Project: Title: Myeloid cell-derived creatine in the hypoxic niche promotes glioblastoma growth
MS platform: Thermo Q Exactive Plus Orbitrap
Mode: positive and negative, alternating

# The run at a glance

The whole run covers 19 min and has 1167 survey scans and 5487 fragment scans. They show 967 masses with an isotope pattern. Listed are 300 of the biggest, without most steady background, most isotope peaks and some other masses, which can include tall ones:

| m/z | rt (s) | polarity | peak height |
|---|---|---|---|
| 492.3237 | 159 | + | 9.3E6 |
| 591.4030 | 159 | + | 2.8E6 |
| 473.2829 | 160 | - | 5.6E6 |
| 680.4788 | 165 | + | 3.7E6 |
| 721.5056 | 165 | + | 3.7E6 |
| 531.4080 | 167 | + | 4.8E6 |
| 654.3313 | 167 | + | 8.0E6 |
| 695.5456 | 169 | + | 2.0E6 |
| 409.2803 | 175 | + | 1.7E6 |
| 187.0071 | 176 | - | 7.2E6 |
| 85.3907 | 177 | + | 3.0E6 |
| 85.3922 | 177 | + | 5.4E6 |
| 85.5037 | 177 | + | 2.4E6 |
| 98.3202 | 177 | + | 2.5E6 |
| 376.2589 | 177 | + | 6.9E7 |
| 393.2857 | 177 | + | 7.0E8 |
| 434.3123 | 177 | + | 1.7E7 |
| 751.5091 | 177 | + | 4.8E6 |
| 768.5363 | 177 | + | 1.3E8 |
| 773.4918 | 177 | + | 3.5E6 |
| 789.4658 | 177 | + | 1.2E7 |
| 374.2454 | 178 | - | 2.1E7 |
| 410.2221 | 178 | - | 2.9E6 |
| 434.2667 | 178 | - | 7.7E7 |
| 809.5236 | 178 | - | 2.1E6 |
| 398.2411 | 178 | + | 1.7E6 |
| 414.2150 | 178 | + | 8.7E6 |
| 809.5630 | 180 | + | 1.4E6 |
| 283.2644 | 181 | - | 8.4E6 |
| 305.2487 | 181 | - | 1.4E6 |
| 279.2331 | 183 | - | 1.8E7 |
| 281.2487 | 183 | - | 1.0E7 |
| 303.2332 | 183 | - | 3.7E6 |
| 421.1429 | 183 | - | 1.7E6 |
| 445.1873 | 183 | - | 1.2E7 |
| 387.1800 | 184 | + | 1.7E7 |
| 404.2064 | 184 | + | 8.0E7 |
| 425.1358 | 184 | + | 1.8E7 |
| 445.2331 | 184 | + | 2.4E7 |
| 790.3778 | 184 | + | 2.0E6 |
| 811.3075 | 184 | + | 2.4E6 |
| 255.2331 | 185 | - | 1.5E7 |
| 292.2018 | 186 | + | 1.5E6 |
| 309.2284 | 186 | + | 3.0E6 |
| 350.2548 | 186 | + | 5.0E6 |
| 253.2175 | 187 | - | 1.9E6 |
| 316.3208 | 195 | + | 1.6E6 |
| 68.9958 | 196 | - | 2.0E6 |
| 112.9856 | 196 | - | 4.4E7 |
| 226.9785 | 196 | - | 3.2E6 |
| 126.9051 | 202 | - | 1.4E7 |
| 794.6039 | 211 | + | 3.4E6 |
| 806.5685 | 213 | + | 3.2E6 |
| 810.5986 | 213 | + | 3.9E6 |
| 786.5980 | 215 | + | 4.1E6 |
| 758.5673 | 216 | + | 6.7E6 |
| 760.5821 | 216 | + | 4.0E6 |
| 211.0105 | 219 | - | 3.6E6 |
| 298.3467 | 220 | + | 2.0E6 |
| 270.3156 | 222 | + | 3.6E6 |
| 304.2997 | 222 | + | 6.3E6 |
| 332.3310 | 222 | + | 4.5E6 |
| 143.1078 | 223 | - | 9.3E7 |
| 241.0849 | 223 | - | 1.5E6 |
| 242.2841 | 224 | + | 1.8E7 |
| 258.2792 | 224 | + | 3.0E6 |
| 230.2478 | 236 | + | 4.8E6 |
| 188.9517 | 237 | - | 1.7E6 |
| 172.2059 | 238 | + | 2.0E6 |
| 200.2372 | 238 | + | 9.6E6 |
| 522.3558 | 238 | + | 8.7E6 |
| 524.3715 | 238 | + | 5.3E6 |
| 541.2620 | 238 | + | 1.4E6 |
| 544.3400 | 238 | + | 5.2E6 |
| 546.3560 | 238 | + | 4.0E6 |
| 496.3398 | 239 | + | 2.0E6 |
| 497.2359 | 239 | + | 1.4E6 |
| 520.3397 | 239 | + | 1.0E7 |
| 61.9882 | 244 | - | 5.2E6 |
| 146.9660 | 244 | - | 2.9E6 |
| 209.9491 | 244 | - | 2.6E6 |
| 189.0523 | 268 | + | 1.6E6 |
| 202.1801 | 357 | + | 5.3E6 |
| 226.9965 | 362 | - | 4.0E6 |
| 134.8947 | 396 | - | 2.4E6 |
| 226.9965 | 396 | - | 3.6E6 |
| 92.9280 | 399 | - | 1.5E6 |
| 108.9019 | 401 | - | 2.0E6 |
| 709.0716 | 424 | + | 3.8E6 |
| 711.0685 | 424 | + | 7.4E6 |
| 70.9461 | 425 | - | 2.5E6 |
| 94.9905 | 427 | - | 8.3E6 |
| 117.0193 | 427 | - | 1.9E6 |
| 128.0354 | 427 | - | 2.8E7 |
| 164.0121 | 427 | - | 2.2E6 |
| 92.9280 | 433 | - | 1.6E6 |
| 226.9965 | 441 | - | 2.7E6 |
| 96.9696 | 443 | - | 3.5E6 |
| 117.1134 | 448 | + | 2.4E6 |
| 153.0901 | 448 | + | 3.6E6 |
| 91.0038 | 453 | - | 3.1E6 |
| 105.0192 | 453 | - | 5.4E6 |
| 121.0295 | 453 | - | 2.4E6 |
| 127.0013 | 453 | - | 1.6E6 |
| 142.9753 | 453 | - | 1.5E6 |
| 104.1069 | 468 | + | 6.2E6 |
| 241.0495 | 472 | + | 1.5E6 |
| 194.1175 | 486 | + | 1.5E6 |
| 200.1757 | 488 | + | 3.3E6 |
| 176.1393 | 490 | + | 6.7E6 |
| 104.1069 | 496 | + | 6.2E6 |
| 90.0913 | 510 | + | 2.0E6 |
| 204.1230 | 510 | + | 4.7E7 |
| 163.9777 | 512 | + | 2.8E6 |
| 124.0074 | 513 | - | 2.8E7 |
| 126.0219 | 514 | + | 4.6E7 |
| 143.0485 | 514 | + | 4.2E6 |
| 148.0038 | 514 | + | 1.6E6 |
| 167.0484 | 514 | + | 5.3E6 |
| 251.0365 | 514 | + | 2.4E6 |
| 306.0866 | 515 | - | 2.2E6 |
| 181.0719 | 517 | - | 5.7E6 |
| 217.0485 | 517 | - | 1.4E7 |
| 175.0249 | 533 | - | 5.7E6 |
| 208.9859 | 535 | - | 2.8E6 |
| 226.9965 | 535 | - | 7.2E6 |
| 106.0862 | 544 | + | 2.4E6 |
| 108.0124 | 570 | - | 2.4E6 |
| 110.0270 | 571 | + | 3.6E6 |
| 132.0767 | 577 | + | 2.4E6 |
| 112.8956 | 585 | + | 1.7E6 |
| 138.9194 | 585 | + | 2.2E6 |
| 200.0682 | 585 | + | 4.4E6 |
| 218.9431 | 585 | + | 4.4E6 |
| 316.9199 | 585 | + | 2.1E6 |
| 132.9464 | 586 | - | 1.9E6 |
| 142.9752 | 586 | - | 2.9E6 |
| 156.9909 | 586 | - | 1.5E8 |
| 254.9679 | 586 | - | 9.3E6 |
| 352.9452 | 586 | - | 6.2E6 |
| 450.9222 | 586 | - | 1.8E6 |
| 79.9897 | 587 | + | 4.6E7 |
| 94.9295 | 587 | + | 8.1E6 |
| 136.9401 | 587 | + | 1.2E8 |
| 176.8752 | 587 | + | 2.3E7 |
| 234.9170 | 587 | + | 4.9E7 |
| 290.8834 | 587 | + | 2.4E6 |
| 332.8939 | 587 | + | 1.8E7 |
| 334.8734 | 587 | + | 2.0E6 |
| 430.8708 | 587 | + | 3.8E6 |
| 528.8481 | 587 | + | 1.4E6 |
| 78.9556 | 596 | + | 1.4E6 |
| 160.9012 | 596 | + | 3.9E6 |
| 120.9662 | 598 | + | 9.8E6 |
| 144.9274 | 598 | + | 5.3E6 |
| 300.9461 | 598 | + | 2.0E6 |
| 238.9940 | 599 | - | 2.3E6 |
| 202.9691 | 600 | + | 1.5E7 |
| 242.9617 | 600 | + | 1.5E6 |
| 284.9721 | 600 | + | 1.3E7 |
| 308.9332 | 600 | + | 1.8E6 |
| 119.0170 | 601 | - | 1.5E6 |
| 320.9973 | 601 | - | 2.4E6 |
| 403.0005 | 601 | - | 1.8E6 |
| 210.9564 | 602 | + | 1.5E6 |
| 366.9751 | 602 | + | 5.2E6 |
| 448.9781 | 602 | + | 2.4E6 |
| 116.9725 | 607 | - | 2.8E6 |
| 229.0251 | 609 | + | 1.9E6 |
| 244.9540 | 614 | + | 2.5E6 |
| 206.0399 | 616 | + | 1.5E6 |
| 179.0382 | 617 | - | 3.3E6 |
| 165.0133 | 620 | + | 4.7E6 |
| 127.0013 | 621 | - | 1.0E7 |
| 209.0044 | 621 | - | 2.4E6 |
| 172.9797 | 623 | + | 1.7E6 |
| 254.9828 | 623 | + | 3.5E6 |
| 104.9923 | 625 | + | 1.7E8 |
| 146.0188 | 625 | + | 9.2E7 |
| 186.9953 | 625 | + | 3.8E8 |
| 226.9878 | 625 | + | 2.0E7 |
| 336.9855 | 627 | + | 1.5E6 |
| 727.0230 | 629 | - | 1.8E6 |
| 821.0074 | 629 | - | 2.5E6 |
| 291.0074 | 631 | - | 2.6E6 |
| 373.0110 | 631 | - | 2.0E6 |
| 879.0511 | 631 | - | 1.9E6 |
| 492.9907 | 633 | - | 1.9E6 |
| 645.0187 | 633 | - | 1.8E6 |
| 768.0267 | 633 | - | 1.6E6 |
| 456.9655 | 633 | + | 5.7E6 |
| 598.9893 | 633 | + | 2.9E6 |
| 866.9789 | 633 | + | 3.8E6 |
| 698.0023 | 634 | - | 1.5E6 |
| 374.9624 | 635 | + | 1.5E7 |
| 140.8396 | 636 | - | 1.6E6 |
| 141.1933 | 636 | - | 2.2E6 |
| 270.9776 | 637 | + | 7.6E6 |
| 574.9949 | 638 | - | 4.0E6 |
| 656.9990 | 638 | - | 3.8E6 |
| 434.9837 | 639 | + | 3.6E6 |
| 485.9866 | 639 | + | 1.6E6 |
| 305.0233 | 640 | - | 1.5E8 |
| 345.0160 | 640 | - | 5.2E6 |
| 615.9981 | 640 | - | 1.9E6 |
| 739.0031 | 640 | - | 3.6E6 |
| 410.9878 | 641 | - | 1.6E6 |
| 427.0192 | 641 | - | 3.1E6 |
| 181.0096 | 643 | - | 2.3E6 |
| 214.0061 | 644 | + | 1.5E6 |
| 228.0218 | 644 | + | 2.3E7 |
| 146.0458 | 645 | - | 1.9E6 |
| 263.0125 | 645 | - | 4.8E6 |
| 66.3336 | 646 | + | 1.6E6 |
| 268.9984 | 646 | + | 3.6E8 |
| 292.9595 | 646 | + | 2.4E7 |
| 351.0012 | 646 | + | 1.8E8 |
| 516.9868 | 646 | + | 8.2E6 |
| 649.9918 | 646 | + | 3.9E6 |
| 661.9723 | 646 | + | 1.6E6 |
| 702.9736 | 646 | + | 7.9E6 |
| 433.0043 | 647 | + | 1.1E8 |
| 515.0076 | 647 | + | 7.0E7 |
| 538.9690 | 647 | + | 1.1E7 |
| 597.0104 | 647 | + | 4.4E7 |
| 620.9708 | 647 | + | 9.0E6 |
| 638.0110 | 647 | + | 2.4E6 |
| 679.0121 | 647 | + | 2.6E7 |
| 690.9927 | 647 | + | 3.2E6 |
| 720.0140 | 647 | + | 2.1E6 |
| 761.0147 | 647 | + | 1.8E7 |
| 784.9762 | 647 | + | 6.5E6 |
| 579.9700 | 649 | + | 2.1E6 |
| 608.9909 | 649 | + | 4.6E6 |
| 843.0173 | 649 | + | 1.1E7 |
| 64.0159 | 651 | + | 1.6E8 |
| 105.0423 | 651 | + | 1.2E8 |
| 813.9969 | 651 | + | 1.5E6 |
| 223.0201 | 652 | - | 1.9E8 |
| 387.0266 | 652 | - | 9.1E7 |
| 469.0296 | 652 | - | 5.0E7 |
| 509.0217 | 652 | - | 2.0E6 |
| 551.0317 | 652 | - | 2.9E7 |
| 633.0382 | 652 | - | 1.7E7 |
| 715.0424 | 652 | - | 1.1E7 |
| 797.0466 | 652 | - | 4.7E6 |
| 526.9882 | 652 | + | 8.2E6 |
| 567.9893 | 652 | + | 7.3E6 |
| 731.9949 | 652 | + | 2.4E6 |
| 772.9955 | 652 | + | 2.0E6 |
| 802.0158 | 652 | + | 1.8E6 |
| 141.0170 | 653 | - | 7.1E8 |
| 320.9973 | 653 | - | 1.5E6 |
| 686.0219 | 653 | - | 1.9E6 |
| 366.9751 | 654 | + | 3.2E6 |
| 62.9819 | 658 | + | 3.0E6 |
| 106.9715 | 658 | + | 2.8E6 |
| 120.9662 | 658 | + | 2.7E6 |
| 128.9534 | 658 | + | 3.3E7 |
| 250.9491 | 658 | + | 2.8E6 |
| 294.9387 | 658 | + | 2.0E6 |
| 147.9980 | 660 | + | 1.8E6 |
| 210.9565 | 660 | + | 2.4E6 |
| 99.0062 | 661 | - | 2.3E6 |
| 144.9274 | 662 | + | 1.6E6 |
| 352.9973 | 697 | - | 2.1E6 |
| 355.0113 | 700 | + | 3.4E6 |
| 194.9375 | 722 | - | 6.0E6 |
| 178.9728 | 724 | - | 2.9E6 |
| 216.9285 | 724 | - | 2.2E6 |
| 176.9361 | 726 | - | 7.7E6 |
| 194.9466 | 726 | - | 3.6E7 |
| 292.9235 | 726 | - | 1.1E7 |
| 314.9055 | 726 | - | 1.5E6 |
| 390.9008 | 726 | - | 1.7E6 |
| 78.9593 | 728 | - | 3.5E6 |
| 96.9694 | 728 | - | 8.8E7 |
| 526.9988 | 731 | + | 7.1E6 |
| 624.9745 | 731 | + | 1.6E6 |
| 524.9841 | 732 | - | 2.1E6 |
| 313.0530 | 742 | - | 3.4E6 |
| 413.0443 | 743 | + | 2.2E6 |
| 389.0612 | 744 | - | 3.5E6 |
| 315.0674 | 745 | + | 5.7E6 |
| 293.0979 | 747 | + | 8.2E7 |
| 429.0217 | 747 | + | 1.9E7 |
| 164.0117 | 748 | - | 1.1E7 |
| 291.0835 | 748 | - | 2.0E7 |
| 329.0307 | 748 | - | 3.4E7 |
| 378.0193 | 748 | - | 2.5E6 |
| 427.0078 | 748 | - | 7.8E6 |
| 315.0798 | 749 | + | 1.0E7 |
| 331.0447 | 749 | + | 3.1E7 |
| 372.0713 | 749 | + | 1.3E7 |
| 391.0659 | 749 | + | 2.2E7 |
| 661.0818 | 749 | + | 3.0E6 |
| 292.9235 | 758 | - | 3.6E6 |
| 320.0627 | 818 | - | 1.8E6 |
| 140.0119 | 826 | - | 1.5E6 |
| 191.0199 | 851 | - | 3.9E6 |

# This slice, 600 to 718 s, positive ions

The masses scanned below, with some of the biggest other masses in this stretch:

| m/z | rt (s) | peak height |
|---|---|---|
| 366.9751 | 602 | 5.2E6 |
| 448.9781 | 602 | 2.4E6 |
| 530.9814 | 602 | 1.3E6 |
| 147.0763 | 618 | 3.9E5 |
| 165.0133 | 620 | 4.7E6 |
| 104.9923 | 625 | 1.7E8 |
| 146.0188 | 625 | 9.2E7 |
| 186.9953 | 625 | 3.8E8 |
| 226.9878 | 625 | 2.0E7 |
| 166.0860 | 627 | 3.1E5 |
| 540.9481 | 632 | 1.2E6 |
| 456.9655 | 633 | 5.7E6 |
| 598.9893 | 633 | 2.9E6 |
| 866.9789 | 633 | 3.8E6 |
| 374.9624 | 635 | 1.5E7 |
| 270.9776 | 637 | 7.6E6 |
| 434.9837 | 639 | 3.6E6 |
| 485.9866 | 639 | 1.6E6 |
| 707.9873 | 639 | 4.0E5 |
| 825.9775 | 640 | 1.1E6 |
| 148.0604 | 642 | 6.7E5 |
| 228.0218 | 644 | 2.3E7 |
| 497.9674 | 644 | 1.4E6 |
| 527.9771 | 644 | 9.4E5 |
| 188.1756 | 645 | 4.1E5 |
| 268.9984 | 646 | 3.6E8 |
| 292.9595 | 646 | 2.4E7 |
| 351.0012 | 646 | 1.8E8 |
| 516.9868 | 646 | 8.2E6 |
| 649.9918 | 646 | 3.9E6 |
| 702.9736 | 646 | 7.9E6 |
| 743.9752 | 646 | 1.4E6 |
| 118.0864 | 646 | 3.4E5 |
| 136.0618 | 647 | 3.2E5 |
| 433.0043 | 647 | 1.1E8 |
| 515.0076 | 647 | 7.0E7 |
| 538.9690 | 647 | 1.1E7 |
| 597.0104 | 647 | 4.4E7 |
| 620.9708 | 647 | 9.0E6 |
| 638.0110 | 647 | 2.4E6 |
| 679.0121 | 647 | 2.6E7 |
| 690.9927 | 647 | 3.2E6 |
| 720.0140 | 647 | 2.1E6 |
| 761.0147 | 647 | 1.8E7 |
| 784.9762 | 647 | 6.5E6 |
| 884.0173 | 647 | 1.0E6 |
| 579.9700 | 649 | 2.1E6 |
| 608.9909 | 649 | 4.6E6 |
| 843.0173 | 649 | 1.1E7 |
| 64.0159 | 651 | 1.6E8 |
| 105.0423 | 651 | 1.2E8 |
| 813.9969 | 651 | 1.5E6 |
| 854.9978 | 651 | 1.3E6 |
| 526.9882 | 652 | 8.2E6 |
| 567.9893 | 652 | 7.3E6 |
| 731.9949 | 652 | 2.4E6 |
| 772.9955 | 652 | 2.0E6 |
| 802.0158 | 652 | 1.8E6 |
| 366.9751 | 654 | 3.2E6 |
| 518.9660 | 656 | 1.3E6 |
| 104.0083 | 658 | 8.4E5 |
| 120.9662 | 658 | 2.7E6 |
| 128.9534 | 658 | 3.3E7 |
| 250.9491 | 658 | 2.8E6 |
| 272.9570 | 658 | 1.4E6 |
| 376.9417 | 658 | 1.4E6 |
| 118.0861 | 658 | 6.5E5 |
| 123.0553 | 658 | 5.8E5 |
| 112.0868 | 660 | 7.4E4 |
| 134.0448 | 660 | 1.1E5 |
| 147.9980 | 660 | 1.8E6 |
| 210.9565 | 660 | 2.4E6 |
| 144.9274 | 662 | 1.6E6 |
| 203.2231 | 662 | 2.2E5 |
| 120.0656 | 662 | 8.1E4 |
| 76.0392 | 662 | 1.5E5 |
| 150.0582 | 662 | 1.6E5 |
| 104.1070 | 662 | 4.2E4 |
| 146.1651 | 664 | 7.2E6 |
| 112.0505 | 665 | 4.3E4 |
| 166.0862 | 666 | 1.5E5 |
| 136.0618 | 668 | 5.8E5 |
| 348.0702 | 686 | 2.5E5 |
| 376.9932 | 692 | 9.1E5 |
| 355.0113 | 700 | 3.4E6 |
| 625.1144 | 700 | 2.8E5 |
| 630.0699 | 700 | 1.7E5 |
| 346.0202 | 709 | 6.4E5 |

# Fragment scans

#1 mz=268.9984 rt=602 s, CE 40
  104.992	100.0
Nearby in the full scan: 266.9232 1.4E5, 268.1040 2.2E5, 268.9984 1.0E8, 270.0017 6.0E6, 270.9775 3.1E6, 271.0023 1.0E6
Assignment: Reads as salt cluster ion (C6H9O6Na4+). A better scan would help confirm this. Estimated probability 0.95.

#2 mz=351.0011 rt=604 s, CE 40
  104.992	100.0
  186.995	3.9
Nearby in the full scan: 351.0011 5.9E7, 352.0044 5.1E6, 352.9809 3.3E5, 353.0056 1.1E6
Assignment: Reads as salt cluster ion (C8H12O8Na5+). Estimated probability 0.93.

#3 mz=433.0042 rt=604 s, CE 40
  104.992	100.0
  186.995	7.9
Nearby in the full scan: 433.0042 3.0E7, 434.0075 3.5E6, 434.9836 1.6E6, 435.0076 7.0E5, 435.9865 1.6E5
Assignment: Reads as salt cluster ion (C10H15O10Na6+). Estimated probability 0.87.

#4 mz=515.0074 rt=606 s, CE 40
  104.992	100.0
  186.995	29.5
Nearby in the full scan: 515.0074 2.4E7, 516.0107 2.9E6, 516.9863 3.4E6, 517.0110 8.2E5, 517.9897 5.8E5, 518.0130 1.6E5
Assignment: Reads as salt cluster ion (C12H18O12Na7+). Estimated probability 0.88.

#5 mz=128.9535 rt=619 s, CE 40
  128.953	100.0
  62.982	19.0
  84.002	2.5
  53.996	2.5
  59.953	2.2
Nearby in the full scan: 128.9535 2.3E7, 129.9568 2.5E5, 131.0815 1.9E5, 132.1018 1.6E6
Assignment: Reads as inorganic or metal-containing ion. Estimated probability 0.65.

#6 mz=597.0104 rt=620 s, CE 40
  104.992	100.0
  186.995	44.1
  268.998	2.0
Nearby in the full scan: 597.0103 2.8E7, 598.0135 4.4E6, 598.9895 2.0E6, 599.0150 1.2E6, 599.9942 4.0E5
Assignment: Reads as salt cluster ion (C14H21O14Na8+). Estimated probability 0.92.

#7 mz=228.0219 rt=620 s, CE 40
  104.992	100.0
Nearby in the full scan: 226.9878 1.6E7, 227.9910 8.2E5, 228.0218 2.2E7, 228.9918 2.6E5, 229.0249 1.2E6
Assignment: Reads as salt cluster ion (C6H9NO4Na3+). A better scan would help confirm this. Estimated probability 0.95.

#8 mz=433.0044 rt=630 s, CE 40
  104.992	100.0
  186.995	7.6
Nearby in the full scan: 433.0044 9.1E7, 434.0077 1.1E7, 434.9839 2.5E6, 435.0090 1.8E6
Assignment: Reads as salt cluster ion (C10H15O10Na6+). Estimated probability 0.87.

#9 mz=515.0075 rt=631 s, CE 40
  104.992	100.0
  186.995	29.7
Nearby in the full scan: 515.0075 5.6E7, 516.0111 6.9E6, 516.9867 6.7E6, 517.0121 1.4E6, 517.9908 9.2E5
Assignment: Reads as salt cluster ion (C12H18O12Na7+). Estimated probability 0.88.

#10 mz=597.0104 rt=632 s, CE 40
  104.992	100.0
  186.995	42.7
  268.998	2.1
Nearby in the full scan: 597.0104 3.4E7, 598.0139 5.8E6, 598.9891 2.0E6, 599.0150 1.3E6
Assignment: Reads as salt cluster ion (C14H21O14Na8+). Estimated probability 0.92.

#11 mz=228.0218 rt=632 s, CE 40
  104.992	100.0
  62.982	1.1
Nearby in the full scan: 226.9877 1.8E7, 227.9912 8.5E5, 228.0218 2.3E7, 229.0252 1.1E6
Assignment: Reads as salt cluster ion (C6H9NO4Na3+). Estimated probability 0.97.

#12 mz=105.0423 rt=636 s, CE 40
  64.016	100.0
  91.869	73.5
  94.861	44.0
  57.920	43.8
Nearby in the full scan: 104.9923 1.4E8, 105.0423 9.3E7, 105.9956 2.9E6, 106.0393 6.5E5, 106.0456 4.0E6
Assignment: Tentative composition C4H6N2Na+. Much of the strong signal is not assigned to this ion. The spectrum may be mixed.

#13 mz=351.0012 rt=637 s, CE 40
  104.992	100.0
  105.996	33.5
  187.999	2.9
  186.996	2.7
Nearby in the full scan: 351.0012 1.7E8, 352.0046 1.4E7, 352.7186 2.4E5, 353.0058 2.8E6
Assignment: Reads as salt cluster ion (C8H12O8Na5+). Estimated probability 0.77.

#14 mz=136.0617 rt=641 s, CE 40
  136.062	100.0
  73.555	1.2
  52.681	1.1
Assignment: Tentative composition C5H6N5+. A better scan would help confirm this.

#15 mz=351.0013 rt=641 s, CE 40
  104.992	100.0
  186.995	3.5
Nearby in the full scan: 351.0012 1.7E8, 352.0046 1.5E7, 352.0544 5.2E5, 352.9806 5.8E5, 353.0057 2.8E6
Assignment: Reads as salt cluster ion (C8H12O8Na5+). Estimated probability 0.93.

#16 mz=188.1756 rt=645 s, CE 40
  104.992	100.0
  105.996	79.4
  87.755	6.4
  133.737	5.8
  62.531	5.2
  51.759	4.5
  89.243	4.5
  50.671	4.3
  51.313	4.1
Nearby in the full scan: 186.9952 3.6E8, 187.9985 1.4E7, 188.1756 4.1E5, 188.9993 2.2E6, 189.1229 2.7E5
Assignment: Composition C9H22N3O+; not identified further. A better scan would help confirm this. Much of the strong signal is not assigned to this ion. The spectrum may be mixed.

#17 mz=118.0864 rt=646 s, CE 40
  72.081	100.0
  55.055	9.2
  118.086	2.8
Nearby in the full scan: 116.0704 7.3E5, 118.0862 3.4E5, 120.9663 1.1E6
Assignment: Composition C5H12NO2+; not identified further. Estimated probability 1.00.
Fragment ions:
118.086 precursor
72.081 C4H10N+ (loss of CH2O2)
55.055 C4H7+ (loss of CH5NO2)

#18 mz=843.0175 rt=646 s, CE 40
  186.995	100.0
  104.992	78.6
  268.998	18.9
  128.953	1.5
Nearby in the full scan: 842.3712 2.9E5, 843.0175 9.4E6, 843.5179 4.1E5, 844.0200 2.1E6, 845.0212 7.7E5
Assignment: Reads as salt cluster ion (C20H30O20Na11+). Estimated probability 0.66.

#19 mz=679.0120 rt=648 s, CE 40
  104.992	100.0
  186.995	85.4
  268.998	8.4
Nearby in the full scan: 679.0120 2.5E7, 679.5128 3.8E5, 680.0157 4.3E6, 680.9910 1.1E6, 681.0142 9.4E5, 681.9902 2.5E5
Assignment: Reads as salt cluster ion (C16H24O16Na9+). Estimated probability 0.62.

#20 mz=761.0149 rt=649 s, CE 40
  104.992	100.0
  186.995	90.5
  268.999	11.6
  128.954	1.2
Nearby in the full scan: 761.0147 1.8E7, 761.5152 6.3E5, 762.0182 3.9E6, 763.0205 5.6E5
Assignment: Reads as salt cluster ion (C18H27O18Na10+). Estimated probability 0.85.

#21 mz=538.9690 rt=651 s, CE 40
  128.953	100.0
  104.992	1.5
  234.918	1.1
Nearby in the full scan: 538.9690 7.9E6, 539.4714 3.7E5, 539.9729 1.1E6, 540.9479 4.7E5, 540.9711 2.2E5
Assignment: Reads as inorganic or metal-containing ion. Estimated probability 0.80.

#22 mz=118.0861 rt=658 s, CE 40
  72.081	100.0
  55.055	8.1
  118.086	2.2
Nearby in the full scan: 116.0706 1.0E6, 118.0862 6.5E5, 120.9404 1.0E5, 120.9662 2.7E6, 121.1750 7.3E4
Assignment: Composition C5H12NO2+; not identified further. Estimated probability 1.00.
Fragment ions:
118.086 precursor
72.081 C4H10N+ (loss of CH2O2)
55.055 C4H7+ (loss of CH5NO2)

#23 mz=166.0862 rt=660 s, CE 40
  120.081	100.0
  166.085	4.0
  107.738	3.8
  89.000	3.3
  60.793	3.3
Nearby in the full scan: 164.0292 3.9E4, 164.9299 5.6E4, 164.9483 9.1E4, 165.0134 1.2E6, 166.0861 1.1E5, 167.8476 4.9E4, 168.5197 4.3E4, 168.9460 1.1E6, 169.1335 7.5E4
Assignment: Likely Phenylalanine, NC(Cc1ccccc1)C(=O)O (C9H11NO2, [M+H]+). A better scan would help confirm this. Estimated probability 0.89.
Structure candidates for C9H11NO2 [M+H]+, most likely first:
89% Phenylalanine, NC(Cc1ccccc1)C(=O)O
11% something else
Fragment ions:
166.085 precursor
120.081 C8H10N+ phenylalanine immonium

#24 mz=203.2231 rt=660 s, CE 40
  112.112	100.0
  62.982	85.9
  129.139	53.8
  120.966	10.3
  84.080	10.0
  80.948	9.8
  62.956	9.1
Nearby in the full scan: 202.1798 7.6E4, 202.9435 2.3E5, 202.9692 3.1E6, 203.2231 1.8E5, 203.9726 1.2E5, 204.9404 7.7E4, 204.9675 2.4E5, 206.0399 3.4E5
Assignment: Tentatively Spermine, NCCCNCCCCNCCCN (C10H26N4, [M+H]+). Much of the strong signal is not assigned to this ion. The spectrum may be mixed.

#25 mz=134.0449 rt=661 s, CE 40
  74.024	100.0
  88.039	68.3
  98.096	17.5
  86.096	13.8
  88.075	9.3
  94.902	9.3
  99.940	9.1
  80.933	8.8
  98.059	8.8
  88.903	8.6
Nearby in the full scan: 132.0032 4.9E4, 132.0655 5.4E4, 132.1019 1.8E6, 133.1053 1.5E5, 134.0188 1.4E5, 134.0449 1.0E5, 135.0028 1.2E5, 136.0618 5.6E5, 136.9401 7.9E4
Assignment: Likely Aspartic acid, NC(CC(=O)O)C(=O)O or a close isomer (C4H7NO4, [M+H]+). Estimated probability 0.77. The spectrum may be mixed.
Structure candidates for C4H7NO4 [M+H]+, most likely first:
44% Aspartic acid, NC(CC(=O)O)C(=O)O
56% something else
Fragment ions:
88.039 C3H6NO2+ (loss of CH2O2)
74.024 C2H4NO2+ (loss of C2H4O2)

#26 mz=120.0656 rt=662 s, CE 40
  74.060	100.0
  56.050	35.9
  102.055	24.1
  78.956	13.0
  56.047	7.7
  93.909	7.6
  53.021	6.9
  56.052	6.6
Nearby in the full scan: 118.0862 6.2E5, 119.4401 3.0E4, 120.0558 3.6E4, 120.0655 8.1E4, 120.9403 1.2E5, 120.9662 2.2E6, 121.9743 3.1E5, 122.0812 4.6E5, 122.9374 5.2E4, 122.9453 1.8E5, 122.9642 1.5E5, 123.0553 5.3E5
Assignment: C4H10NO3+; most likely C4H9NO3 as [M+H]+. No structure assigned. Estimated probability 0.98.
Fragment ions:
102.055 C4H8NO2+ (loss of H2O)
74.060 C3H8NO+ (loss of CH2O2)
56.050 C3H6N+ (loss of CH2O2 + H2O)

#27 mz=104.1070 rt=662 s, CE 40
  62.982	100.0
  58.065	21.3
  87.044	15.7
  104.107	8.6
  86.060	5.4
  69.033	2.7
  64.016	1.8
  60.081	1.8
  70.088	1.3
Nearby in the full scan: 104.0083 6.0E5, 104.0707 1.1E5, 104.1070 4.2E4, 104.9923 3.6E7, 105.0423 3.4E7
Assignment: Composition C5H14NO+; not identified further. Much of the strong signal is not assigned to this ion. The spectrum may be mixed.

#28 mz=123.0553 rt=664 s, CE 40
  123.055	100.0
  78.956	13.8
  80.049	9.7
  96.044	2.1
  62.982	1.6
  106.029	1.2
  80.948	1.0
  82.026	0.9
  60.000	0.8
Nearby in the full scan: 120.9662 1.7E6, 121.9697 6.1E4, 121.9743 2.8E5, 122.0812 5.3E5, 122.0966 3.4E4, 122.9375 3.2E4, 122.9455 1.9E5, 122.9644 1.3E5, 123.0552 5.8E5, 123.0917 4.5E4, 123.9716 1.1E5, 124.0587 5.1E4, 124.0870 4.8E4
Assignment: Composition C6H7N2O+; not identified further.

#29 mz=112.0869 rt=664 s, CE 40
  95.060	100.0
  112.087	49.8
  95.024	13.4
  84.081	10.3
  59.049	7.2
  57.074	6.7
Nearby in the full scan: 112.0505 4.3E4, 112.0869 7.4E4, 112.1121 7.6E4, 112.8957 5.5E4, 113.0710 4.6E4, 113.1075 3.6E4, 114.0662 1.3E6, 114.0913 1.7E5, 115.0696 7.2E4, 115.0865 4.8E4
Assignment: C5H10N3+; most likely C5H9N3 as [M+H]+. No structure assigned. Estimated probability 0.87. The spectrum may be mixed.
Structure candidates for C5H9N3 [M+H]+, most likely first:
30% Betazole, NCCc1ccn[nH]1
70% something else
Fragment ions:
112.087 precursor
95.060 C5H7N2+ (loss of NH3)

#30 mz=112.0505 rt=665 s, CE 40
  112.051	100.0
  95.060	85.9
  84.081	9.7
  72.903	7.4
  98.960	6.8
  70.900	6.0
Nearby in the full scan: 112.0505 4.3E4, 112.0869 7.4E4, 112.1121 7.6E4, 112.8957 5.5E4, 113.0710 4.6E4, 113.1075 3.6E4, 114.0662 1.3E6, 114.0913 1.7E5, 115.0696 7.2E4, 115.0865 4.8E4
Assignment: Tentative composition C4H6N3O+. The spectrum may be mixed.

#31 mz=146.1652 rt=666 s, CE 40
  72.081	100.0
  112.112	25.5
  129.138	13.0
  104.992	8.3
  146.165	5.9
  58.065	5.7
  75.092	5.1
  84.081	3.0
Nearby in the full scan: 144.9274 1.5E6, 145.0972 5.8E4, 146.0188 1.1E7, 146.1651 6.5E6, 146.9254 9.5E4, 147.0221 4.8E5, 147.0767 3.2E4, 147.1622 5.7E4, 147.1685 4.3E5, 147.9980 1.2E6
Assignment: Level 2: spermidine | C7H19N3 | [M+H]+ | NCCCCNCCCN.
Fragment ions:
146.165 precursor
129.138 C7H17N2+ (loss of NH3)
75.092 C3H11N2+ (loss of C4H9N)
72.081 C4H10N+ (piece *CCCCN)
58.065 C3H8N+ (loss of C4H12N2)

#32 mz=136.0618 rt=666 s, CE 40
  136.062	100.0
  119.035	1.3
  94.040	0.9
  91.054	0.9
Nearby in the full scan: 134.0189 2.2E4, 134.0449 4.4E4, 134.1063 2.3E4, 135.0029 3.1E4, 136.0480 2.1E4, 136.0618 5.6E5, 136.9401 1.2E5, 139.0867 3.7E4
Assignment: Composition C5H6N5+; not identified further. Estimated probability 1.00.
Fragment ions:
136.062 precursor
119.035 C5H3N4+ (loss of NH3)
94.040 C4H4N3+ (loss of CH2N2)

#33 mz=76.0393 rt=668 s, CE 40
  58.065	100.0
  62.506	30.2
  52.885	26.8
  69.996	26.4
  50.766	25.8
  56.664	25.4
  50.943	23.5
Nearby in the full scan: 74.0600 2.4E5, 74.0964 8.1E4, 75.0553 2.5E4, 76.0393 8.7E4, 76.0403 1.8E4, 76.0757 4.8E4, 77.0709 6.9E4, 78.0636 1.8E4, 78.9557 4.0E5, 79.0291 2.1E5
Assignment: Tentative composition C2H6NO2+. Much of the strong signal is not assigned to this ion.

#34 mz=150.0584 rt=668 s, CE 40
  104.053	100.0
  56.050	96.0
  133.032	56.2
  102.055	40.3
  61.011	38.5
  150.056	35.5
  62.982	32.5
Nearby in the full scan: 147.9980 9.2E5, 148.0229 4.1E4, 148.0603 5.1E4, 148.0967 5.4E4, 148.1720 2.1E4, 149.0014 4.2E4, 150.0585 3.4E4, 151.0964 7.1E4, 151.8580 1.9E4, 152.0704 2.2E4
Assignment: [M+H]+ of Methionine (C5H11NO2S); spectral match. OC(=O)C(N)CCSC.
Fragment ions:
133.032 C5H9O2S+ (loss of NH3)
104.053 C4H10NS+ (loss of CH2O2)
102.055 C4H8NO2+ (loss of CH4S)
61.011 C2H5S+ (loss of C3H7NO2)
56.050 C3H6N+ (loss of C2H6O2S)

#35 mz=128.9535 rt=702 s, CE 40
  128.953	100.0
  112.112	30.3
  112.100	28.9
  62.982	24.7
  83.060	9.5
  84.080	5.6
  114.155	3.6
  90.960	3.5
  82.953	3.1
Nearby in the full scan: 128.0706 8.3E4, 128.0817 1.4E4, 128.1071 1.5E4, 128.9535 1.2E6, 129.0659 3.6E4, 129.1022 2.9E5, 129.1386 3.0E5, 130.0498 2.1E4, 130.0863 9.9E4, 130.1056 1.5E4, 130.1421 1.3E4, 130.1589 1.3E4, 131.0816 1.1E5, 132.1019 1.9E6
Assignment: No confident formula. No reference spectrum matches.

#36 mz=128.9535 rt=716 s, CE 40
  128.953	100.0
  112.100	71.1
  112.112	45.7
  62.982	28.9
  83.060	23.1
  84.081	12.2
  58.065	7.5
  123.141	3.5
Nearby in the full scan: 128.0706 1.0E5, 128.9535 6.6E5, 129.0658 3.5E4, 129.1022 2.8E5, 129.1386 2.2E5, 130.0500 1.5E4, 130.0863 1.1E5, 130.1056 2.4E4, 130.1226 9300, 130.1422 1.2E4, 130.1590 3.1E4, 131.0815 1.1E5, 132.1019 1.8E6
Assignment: No confident formula. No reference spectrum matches.

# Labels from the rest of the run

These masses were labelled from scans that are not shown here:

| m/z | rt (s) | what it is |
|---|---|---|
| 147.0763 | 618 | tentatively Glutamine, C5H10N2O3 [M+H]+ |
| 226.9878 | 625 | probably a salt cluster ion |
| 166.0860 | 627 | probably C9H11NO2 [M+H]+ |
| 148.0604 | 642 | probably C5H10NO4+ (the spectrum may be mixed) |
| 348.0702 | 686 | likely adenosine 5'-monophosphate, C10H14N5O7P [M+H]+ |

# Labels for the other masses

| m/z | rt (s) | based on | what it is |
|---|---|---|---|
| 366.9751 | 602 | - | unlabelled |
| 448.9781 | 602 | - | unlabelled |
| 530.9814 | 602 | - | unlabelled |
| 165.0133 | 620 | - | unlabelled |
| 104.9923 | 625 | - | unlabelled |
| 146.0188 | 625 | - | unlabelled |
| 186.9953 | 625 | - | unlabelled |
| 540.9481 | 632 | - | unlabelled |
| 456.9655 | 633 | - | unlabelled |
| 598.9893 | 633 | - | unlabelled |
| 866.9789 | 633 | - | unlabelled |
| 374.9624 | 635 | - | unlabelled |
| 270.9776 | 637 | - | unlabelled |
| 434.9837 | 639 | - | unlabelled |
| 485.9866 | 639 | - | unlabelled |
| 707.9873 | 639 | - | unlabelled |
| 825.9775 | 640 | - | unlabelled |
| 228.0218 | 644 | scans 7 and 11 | probably a salt cluster ion |
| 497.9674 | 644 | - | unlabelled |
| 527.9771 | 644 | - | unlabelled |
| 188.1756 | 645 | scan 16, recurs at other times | probably C9H22N3O+ (the spectrum may be mixed) (perhaps background, or a peak's tail) |
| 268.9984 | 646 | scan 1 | probably a salt cluster ion |
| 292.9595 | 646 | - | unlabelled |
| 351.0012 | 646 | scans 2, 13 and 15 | probably a salt cluster ion |
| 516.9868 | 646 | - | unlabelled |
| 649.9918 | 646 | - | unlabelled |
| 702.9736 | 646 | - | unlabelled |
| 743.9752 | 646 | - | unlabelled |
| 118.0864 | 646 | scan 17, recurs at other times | C5H12NO2+ (perhaps background, or a peak's tail) |
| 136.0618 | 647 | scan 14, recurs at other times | tentatively C5H6N5+ (perhaps background, or a peak's tail) |
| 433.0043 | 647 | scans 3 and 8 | probably a salt cluster ion |
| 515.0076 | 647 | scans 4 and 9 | probably a salt cluster ion |
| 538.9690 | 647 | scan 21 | probably an inorganic or metal-containing ion |
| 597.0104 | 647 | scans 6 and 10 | probably a salt cluster ion |
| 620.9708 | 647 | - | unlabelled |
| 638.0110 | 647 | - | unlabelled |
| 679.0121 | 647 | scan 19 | probably a salt cluster ion |
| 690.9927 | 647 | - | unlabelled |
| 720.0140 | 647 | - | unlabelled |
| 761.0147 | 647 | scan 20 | probably a salt cluster ion |
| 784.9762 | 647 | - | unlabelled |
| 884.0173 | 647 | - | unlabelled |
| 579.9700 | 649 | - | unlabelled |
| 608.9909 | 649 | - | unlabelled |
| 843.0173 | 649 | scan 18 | probably a salt cluster ion |
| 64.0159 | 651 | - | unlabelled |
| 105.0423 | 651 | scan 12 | tentatively C4H6N2Na+ (the spectrum may be mixed) |
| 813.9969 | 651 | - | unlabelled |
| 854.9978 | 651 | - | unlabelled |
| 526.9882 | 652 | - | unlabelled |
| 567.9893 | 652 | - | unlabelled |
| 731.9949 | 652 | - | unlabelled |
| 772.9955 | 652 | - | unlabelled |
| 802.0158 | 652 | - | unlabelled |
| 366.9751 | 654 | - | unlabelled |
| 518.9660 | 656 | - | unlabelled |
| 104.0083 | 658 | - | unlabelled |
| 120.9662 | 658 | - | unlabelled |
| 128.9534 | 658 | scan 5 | probably an inorganic or metal-containing ion |
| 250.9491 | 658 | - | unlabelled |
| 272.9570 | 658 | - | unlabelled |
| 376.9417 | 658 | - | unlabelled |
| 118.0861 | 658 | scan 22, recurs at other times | C5H12NO2+ (perhaps background, or a peak's tail) |
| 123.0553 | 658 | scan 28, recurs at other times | probably C6H7N2O+ (perhaps background, or a peak's tail) |
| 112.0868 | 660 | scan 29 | probably C5H9N3 [M+H]+ (the spectrum may be mixed) |
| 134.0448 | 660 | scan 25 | likely Aspartic acid or an isomer, C4H7NO4 [M+H]+ (the spectrum may be mixed) |
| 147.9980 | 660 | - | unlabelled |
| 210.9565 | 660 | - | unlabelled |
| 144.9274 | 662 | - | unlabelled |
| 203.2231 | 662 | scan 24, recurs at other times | tentatively Spermine, C10H26N4 [M+H]+ (the spectrum may be mixed) (perhaps background, or a peak's tail) |
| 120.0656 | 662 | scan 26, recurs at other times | probably C4H9NO3 [M+H]+ (perhaps background, or a peak's tail) |
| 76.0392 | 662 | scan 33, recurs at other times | tentatively C2H6NO2+ (the spectrum may be mixed) (perhaps background, or a peak's tail) |
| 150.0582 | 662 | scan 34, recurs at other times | putatively Methionine, C5H11NO2S [M+H]+ (perhaps background, or a peak's tail) |
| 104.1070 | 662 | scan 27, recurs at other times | probably C5H14NO+ (the spectrum may be mixed) (perhaps background, or a peak's tail) |
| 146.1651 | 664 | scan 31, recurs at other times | putatively spermidine, C7H19N3 [M+H]+ (perhaps background, or a peak's tail) |
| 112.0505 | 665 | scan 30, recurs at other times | tentatively C4H6N3O+ (the spectrum may be mixed) (perhaps background, or a peak's tail) |
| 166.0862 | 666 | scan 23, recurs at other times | likely Phenylalanine, C9H11NO2 [M+H]+ (perhaps background, or a peak's tail) |
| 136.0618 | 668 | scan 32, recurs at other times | C5H6N5+ (perhaps background, or a peak's tail) |
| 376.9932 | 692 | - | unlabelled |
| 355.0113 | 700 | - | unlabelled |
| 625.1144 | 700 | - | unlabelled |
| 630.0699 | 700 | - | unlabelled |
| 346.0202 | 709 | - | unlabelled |